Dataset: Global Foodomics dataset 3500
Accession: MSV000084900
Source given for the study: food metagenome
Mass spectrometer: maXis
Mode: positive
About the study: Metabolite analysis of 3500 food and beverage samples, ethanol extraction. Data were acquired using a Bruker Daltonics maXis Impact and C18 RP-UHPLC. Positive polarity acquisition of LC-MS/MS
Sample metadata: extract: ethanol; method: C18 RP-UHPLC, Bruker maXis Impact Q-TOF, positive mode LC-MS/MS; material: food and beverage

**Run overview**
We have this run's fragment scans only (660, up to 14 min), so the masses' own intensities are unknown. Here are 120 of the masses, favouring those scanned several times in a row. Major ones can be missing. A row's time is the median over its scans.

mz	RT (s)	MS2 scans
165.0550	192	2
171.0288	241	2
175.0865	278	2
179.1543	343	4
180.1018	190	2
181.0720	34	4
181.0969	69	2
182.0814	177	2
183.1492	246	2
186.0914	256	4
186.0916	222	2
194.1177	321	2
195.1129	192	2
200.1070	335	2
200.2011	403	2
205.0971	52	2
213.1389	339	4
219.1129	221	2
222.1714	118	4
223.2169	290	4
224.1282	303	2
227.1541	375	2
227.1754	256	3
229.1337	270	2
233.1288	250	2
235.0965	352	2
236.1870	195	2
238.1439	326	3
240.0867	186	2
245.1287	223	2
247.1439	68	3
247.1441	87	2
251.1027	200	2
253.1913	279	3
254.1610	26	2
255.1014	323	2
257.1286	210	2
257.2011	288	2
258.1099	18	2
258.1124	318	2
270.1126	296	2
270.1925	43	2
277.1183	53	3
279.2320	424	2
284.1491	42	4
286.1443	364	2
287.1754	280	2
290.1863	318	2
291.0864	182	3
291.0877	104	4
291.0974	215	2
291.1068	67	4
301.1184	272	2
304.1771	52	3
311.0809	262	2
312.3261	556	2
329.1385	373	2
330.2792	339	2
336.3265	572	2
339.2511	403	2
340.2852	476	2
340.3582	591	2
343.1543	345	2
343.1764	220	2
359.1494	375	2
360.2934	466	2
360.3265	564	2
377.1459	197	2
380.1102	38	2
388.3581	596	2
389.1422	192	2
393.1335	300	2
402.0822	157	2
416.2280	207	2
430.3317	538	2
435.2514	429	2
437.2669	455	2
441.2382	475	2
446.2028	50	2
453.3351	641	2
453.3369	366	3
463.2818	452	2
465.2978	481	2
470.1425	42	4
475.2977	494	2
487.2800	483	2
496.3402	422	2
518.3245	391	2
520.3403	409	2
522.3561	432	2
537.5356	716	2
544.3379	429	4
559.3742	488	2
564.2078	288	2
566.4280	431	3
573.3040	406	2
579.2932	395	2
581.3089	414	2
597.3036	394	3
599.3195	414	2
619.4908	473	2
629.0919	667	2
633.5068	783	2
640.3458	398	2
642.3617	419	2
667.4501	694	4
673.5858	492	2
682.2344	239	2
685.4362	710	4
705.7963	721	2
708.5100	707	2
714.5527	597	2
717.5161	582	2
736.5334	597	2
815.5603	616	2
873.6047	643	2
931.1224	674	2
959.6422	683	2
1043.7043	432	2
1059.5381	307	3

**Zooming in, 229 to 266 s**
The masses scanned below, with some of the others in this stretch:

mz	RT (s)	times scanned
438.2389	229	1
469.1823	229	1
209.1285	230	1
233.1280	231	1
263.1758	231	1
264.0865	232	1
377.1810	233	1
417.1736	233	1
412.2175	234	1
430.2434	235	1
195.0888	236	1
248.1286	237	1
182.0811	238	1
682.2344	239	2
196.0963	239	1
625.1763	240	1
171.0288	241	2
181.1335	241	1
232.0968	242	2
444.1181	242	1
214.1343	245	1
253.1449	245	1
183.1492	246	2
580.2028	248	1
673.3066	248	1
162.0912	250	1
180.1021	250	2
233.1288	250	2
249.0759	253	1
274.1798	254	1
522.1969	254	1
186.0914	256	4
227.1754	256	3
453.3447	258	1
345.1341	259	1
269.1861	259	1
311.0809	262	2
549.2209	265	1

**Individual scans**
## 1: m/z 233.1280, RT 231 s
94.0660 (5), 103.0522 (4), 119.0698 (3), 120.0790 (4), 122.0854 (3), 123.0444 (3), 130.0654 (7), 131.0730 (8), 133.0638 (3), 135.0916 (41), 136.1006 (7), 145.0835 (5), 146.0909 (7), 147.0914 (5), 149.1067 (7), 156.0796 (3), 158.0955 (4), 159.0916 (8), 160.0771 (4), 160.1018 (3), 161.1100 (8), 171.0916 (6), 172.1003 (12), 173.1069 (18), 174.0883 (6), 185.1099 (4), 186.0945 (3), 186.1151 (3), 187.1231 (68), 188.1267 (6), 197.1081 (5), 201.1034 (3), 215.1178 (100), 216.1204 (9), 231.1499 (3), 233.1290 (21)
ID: Ion C13H17N2O2+, likely [M+H]+ of C13H16N2O2; structure open.
Peak assignments:
- 94.0660 = C6H8N+ (loss of C7H9NO2)
- 130.0654 = C9H8N+ (loss of C4H9NO2)
- 135.0916 = C8H11N2+ (loss of C5H6O2)
- 147.0914 = C9H11N2+ (loss of C4H6O2)
- 149.1067 = C9H13N2+ (loss of C4H4O2)
- 159.0916 = C10H11N2+ (loss of C3H6O2)
- 171.0916 = C11H11N2+ (loss of C2H6O2)
- 172.1003 = C11H12N2+•
- 173.1069 = C11H13N2+ (loss of C2H4O2)
- 187.1231 = C12H15N2+ (loss of CH2O2)
- 197.1081 = C13H13N2+ (loss of 2 H2O)
- 215.1178 = C13H15N2O+ (loss of H2O)
- 233.1290 = precursor
Chance of each structure for C13H16N2O2 [M+H]+:
- Cc1nc(C)c(Cc2ccc(CO)o2)nc1C (in silico) 0.12
- 1-(furan-2-yl)-2-(3,5,6-trimethylpyrazin-2-yl)ethanol, Cc1nc(C)c(CC(O)c2ccco2)nc1C 0.04
- something else 0.84

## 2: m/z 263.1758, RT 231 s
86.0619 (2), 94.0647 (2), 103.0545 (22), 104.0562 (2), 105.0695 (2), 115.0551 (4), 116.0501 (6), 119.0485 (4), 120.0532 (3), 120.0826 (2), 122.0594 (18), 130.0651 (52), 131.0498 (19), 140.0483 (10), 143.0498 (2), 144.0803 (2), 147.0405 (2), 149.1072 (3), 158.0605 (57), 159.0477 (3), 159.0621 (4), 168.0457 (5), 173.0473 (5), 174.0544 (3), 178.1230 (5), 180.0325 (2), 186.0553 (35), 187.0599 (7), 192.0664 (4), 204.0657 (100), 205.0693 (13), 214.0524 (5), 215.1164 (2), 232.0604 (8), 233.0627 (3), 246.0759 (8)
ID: Best ion formula, uncertain: C15H23N2O2+. Some main peaks are unassigned, so the spectrum may be mixed.

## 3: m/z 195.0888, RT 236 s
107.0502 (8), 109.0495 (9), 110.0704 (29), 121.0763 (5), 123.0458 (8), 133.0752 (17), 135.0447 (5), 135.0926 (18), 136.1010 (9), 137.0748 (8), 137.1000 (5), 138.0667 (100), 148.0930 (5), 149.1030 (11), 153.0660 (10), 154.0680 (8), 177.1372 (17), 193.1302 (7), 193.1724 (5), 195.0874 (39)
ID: Fragments with one fitting formula: 153.0660 C7H9N2O2+, 138.0667 C6H8N3O+, 121.0763 C7H9N2+. Formula: undetermined. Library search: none.

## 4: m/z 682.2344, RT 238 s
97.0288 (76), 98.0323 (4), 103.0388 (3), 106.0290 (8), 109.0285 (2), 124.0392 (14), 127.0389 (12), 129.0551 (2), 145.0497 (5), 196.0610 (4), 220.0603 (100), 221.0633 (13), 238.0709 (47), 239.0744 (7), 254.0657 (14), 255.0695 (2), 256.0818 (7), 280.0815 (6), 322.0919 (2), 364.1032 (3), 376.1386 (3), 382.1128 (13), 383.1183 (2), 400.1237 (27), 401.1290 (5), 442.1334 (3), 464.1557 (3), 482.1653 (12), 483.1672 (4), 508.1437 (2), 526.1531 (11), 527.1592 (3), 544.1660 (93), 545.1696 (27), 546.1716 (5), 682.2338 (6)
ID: Ion C31H40NO16+, likely [M+H]+ of C31H39NO16; structure open.
Peak assignments:
- 97.0288 = C5H5O2+
- 106.0290 = C6H4NO+
- 124.0392 = C6H6NO2+
- 127.0389 = C6H7O3+
- 145.0497 = C6H9O4+
- 220.0603 = C11H10NO4+
- 238.0709 = C11H12NO5+
- 254.0657 = C11H12NO6+
- 256.0818 = C11H14NO6+
- 280.0815 = C13H14NO6+
- 382.1128 = C17H20NO9+
- 400.1237 = C17H22NO10+
- 482.1653 = C22H28NO11+
- 526.1531 = C20H30O16+•
- 544.1660 = C23H30NO14+ (loss of C8H10O2)
- 682.2338 = precursor

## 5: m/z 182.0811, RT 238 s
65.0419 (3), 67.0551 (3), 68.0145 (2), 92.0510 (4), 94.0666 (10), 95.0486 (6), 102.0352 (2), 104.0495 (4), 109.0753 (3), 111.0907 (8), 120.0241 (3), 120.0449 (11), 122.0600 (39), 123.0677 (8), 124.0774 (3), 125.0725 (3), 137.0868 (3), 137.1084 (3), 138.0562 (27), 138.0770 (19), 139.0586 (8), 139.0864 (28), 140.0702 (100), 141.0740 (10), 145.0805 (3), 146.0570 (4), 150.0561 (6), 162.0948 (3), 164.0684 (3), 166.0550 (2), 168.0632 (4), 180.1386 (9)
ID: Ion C9H12NO3+, likely [M+H]+ of C9H11NO3; structure open.
Peak assignments:
- 95.0486 = C6H7O+ (loss of C3H5NO2)
- 104.0495 = C7H6N+ (loss of C2H6O3)
- 120.0449 = C7H6NO+ (loss of C2H6O2)
- 122.0600 = C7H8NO+ (loss of C2H4O2)
- 140.0702 = C7H10NO2+ (loss of C2H2O)
- 150.0561 = C8H8NO2+ (loss of CH4O)

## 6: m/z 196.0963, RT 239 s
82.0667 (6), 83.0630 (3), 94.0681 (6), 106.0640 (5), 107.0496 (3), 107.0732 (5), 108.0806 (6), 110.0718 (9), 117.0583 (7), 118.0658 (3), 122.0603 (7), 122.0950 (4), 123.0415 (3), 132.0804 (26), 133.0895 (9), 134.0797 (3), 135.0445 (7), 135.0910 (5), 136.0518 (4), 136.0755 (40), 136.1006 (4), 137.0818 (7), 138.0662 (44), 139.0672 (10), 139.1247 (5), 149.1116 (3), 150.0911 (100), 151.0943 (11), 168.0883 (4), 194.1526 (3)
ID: Mass differences fit CH2O2 to 150.0911, C2H4O2 to 136.0755, CH2O2 + H2O to 132.0804. Fragments with one fitting formula: 138.0662 C6H8N3O+, 136.0755 C8H10NO+, 132.0804 C9H10N+, 122.0603 C7H8NO+, 108.0806 C7H10N+. Formula: undetermined. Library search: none.

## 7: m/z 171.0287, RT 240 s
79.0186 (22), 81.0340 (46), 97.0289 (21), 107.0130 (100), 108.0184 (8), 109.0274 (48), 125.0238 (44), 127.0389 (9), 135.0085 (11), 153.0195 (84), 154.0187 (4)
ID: Tentatively Gallic acid, O=C(O)c1cc(O)c(O)c(O)c1 or a related isomer (C7H6O5, [M+H]+). Class: Benzene and substituted derivatives.
Peak assignments:
- 79.0186 = C5H3O+ (loss of C2H4O4)
- 81.0340 = C5H5O+ (loss of C2H2O4)
- 97.0289 = C5H5O2+ (loss of C2H2O3)
- 125.0238 = C6H5O3+ (loss of CH2O2)
- 127.0389 = C6H7O3+ (loss of CO2)
Chance of each structure for C7H6O5 [M+H]+:
- Gallic acid, O=C(O)c1cc(O)c(O)c(O)c1 0.32
- 7-oxabicyclo[4.2.0]octa-1(6),2,4-triene-4,5,8,8-tetrol, Oc1ccc2c(c1O)OC2(O)O 0.06
- something else 0.62

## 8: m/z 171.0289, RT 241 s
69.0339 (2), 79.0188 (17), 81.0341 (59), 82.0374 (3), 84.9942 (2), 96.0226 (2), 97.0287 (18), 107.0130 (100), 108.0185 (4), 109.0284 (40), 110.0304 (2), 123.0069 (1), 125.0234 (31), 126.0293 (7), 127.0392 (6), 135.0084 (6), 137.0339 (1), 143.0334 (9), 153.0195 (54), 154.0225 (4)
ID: [M+H]+ of C7H6O5; probably Gallic acid, O=C(O)c1cc(O)c(O)c(O)c1 or a near isomer. Class: Benzene and substituted derivatives.
Peak assignments:
- 79.0188 = C5H3O+ (loss of C2H4O4)
- 81.0341 = C5H5O+ (loss of C2H2O4)
- 97.0287 = C5H5O2+ (loss of C2H2O3)
- 109.0284 = C6H5O2+ (loss of CH2O3)
- 125.0234 = C6H5O3+ (loss of CH2O2)
- 127.0392 = C6H7O3+ (loss of CO2)
- 143.0334 = C6H7O4+ (loss of CO)
Chance of each structure for C7H6O5 [M+H]+:
- Gallic acid, O=C(O)c1cc(O)c(O)c(O)c1 0.48
- something else 0.52

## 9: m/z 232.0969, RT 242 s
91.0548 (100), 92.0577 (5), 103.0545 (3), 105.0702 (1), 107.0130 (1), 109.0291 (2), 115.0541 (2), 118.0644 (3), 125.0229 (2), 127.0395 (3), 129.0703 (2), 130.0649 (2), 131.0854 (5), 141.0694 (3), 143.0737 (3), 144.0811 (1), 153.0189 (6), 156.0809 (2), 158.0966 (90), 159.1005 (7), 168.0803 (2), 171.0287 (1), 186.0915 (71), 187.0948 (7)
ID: Ion C13H14NO3+, likely [M+H]+ of C13H13NO3; structure open.
Peak assignments:
- 91.0548 = C7H7+ (loss of C6H7NO3)
- 131.0854 = C10H11+ (loss of C3H3NO3)
- 158.0966 = C11H12N+ (loss of C2H2O3)
- 186.0915 = C12H12NO+ (loss of CH2O2)
Chance of each structure for C13H13NO3 [M+H]+:
- O=C(O)C(Cc1ccccc1)N1CC=CC1=O (in silico) 0.09
- O=C(O)C1CCC(=O)N1C=Cc1ccccc1 (in silico) 0.04
- 1-benzyl-3-oxa-8-azabicyclo[3.2.1]octane-2,4-dione, O=C1OC(=O)C2(Cc3ccccc3)CCC1N2 0.04
- something else 0.83

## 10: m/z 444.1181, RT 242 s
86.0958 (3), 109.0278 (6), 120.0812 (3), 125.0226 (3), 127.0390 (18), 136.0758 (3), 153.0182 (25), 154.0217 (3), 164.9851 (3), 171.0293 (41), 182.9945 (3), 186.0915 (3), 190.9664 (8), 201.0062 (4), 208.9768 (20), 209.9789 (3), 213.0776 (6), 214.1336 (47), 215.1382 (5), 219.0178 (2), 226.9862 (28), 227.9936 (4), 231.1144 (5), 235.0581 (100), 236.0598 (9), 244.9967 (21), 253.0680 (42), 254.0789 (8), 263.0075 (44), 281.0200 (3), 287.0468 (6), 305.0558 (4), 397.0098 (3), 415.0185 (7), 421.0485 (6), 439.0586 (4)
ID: Fragments with one fitting formula: 171.0293 C7H7O5+, 127.0390 C6H7O3+. Formula: undetermined. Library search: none.

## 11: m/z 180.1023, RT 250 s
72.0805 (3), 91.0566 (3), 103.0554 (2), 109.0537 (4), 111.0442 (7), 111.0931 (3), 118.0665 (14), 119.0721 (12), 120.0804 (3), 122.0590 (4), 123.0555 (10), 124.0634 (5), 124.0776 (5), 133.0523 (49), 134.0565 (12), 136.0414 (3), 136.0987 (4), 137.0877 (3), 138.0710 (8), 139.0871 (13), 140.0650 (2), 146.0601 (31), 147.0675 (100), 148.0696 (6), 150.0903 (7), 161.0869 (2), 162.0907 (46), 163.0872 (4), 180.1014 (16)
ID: Best ion formula, uncertain: C10H14NO2+. Another ion of the same compound would help confirm this.
Peak assignments:
- 111.0442 = C6H7O2+ (loss of C4H7N)
- 133.0523 = C8H7NO+•
- 146.0601 = C9H8NO+
- 147.0675 = C9H9NO+•
- 162.0907 = C10H12NO+ (loss of H2O)
- 180.1014 = precursor

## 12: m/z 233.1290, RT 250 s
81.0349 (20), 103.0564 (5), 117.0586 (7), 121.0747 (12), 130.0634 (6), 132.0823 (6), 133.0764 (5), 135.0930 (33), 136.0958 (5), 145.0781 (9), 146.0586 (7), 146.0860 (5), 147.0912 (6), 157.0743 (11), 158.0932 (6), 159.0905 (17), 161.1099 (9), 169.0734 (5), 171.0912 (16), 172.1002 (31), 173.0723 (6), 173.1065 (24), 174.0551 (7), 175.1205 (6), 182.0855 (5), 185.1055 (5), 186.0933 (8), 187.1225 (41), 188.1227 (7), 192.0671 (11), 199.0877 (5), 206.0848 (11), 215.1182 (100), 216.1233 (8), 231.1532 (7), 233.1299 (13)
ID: Best ion formula, uncertain: C13H17N2O2+. The call may need more than this one scan.
Peak assignments:
- 133.0764 = C8H9N2+ (loss of C5H8O2)
- 147.0912 = C9H11N2+ (loss of C4H6O2)
- 171.0912 = C11H11N2+ (loss of C2H6O2)
- 172.1002 = C11H12N2+•
- 174.0551 = C10H8NO2+ (loss of C3H9N)
- 187.1225 = C12H15N2+ (loss of CH2O2)
- 199.0877 = C12H11N2O+
- 215.1182 = C13H15N2O+ (loss of H2O)
- 233.1299 = precursor

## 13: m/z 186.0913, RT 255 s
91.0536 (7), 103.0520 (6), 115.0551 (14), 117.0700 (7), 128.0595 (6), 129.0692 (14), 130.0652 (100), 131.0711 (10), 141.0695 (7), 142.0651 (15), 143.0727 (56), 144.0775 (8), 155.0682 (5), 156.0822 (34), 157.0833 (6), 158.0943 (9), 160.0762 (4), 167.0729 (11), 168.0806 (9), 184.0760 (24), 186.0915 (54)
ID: Ion C12H12NO+, likely [M+H]+ of C12H11NO; structure open.
Peak assignments:
- 91.0536 = C7H7+ (loss of C5H5NO)
- 115.0551 = C9H7+ (loss of C3H5NO)
- 117.0700 = C9H9+ (loss of C3H3NO)
- 129.0692 = C10H9+ (loss of C2H3NO)
- 130.0652 = C9H8N+ (loss of C3H4O)
- 141.0695 = C11H9+ (loss of CH3NO)
- 142.0651 = C10H8N+ (loss of C2H4O)
- 143.0727 = C10H9N+•
- 160.0762 = C10H10NO+ (loss of C2H2)
- 167.0729 = C12H9N+•
- 168.0806 = C12H10N+ (loss of H2O)
- 186.0915 = precursor

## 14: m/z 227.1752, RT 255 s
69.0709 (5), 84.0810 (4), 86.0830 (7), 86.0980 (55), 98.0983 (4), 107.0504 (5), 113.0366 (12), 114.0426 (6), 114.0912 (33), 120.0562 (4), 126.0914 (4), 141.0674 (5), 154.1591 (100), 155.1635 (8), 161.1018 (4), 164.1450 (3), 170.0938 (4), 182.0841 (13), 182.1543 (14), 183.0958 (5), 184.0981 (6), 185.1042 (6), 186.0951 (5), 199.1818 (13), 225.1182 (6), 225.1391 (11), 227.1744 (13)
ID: Best ion formula, uncertain: C12H23N2O2+. The call may need more than this one scan.
Peak assignments:
- 69.0709 = C5H9+ (loss of C7H14N2O2)
- 114.0912 = C6H12NO+ (loss of C6H11NO)
- 126.0914 = C7H12NO+ (loss of C5H11NO)
- 154.1591 = C10H20N+ (loss of C2H3NO2)
- 182.1543 = C11H20NO+ (loss of CH3NO)
- 227.1744 = precursor
Chance of each structure:
- Cyclo(L-leucyl-leucyl), CC(C)CC1NC(=O)C(CC(C)C)NC1=O as [M+H]+ 0.28
- Cyclo-(Leu-Ile), CCC(C)C1N=C(O)C(CC(C)C)N=C1O as [M+H]+ 0.05
- cyclo(L-isoleucyl-isoleucyl), CCC(C)C1NC(=O)C(C(C)CC)NC1=O as [M+H]+ 0.03
- Leucylleucine, CC(C)CC(N)C(=O)NC(CC(C)C)C(=O)O as [M+H-H2O]+ 0.03
- something else 0.61

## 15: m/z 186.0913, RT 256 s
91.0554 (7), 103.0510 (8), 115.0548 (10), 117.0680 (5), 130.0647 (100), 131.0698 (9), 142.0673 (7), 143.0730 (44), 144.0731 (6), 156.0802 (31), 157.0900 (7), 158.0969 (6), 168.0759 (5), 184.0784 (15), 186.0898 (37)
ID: Ion C12H12NO+, likely [M+H]+ of C12H11NO; structure open.
Peak assignments:
- 115.0548 = C9H7+ (loss of C3H5NO)
- 130.0647 = C9H8N+ (loss of C3H4O)
- 143.0730 = C10H9N+•
- 156.0802 = C11H10N+ (loss of CH2O)
- 158.0969 = C11H12N+ (loss of CO)
- 186.0898 = precursor

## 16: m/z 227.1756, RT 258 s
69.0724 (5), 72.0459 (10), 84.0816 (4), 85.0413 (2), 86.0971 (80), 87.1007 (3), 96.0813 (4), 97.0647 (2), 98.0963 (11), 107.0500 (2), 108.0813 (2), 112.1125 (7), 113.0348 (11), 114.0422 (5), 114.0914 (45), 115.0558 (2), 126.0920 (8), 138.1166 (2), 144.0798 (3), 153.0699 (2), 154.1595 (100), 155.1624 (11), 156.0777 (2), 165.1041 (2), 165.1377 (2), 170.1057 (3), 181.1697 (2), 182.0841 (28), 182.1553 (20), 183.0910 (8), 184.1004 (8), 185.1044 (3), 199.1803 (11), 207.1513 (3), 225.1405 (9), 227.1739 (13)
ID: Ion C12H23N2O2+, likely [M+H]+ of C12H22N2O2; structure open. Class: Carboxylic acids and derivatives.
Peak assignments:
- 86.0971 = C5H12N+ (loss of C7H11NO2)
- 98.0963 = C6H12N+ (loss of C6H11NO2)
- 112.1125 = C7H14N+ (loss of C5H9NO2)
- 113.0348 = C4H5N2O2+ (loss of C8H18)
- 114.0914 = C6H12NO+ (loss of C6H11NO)
- 126.0920 = C7H12NO+ (loss of C5H11NO)
- 154.1595 = C10H20N+ (loss of C2H3NO2)
- 199.1803 = C11H23N2O+ (loss of CO)
- 227.1739 = precursor
Chance of each structure for C12H22N2O2 [M+H]+:
- Cyclo(L-leucyl-leucyl), CC(C)CC1NC(=O)C(CC(C)C)NC1=O 0.51
- Cyclo-(Leu-Ile), CCC(C)C1N=C(O)C(CC(C)C)N=C1O 0.04
- something else 0.45

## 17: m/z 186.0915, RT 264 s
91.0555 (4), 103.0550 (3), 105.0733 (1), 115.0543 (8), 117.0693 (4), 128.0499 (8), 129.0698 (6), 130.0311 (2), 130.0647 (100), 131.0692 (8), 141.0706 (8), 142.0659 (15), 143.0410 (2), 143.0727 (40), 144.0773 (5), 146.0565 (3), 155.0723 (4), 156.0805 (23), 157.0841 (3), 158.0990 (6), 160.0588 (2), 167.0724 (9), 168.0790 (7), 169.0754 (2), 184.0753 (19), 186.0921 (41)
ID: The ion is C12H12NO+.
Peak assignments:
- 115.0543 = C9H7+ (loss of C3H5NO)
- 128.0499 = C9H6N+ (loss of C3H6O)
- 129.0698 = C10H9+ (loss of C2H3NO)
- 130.0647 = C9H8N+ (loss of C3H4O)
- 141.0706 = C11H9+ (loss of CH3NO)
- 142.0659 = C10H8N+ (loss of C2H4O)
- 143.0727 = C10H9N+•
- 156.0805 = C11H10N+ (loss of CH2O)
- 186.0921 = precursor

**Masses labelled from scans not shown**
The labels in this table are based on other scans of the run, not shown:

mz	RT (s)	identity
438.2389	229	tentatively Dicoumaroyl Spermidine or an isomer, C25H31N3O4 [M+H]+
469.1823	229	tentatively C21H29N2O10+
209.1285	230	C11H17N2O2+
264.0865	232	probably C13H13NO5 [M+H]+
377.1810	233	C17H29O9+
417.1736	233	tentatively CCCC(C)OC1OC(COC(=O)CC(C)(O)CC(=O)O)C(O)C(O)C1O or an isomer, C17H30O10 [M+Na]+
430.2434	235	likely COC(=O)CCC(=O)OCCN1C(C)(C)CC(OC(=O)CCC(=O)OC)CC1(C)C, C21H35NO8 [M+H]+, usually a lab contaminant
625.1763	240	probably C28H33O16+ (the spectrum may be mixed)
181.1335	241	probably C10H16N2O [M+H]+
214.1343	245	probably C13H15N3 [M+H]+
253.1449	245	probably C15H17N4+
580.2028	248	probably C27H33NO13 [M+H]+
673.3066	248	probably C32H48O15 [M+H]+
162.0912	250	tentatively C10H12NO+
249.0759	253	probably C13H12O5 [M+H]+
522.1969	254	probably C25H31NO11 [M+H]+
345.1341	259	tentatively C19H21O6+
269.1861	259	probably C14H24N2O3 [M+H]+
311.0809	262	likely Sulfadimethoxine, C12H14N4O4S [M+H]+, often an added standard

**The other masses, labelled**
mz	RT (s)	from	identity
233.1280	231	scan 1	probably C13H16N2O2 [M+H]+
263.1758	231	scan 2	tentatively C15H23N2O2+ (the spectrum may be mixed)
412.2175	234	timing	probably [M+NH4]+ of the molecule that gives 417.1736 (C17H30O10)
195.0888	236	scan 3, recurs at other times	unassigned (perhaps background, or a peak's tail)
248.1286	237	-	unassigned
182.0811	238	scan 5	probably C9H11NO3 [M+H]+
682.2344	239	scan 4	probably C31H39NO16 [M+H]+
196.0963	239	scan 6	unassigned
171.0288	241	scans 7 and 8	likely Gallic acid or an isomer, C7H6O5 [M+H]+
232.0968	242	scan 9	probably C13H13NO3 [M+H]+
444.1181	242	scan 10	unassigned
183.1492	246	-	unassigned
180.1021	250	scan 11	tentatively C10H14NO2+
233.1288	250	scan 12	tentatively C13H17N2O2+
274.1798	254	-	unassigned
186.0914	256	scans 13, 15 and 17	probably C12H11NO [M+H]+
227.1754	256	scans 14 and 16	probably C12H22N2O2 [M+H]+
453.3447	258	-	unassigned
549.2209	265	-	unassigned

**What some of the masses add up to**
- At 233 s, 2 masses probably come from one molecule, tentatively CCCC(C)OC1OC(COC(=O)CC(C)(O)CC(=O)O)C(O)C(O)C1O or an isomer (C17H30O10): 417.1736 [M+Na]+ and 412.2175 [M+NH4]+.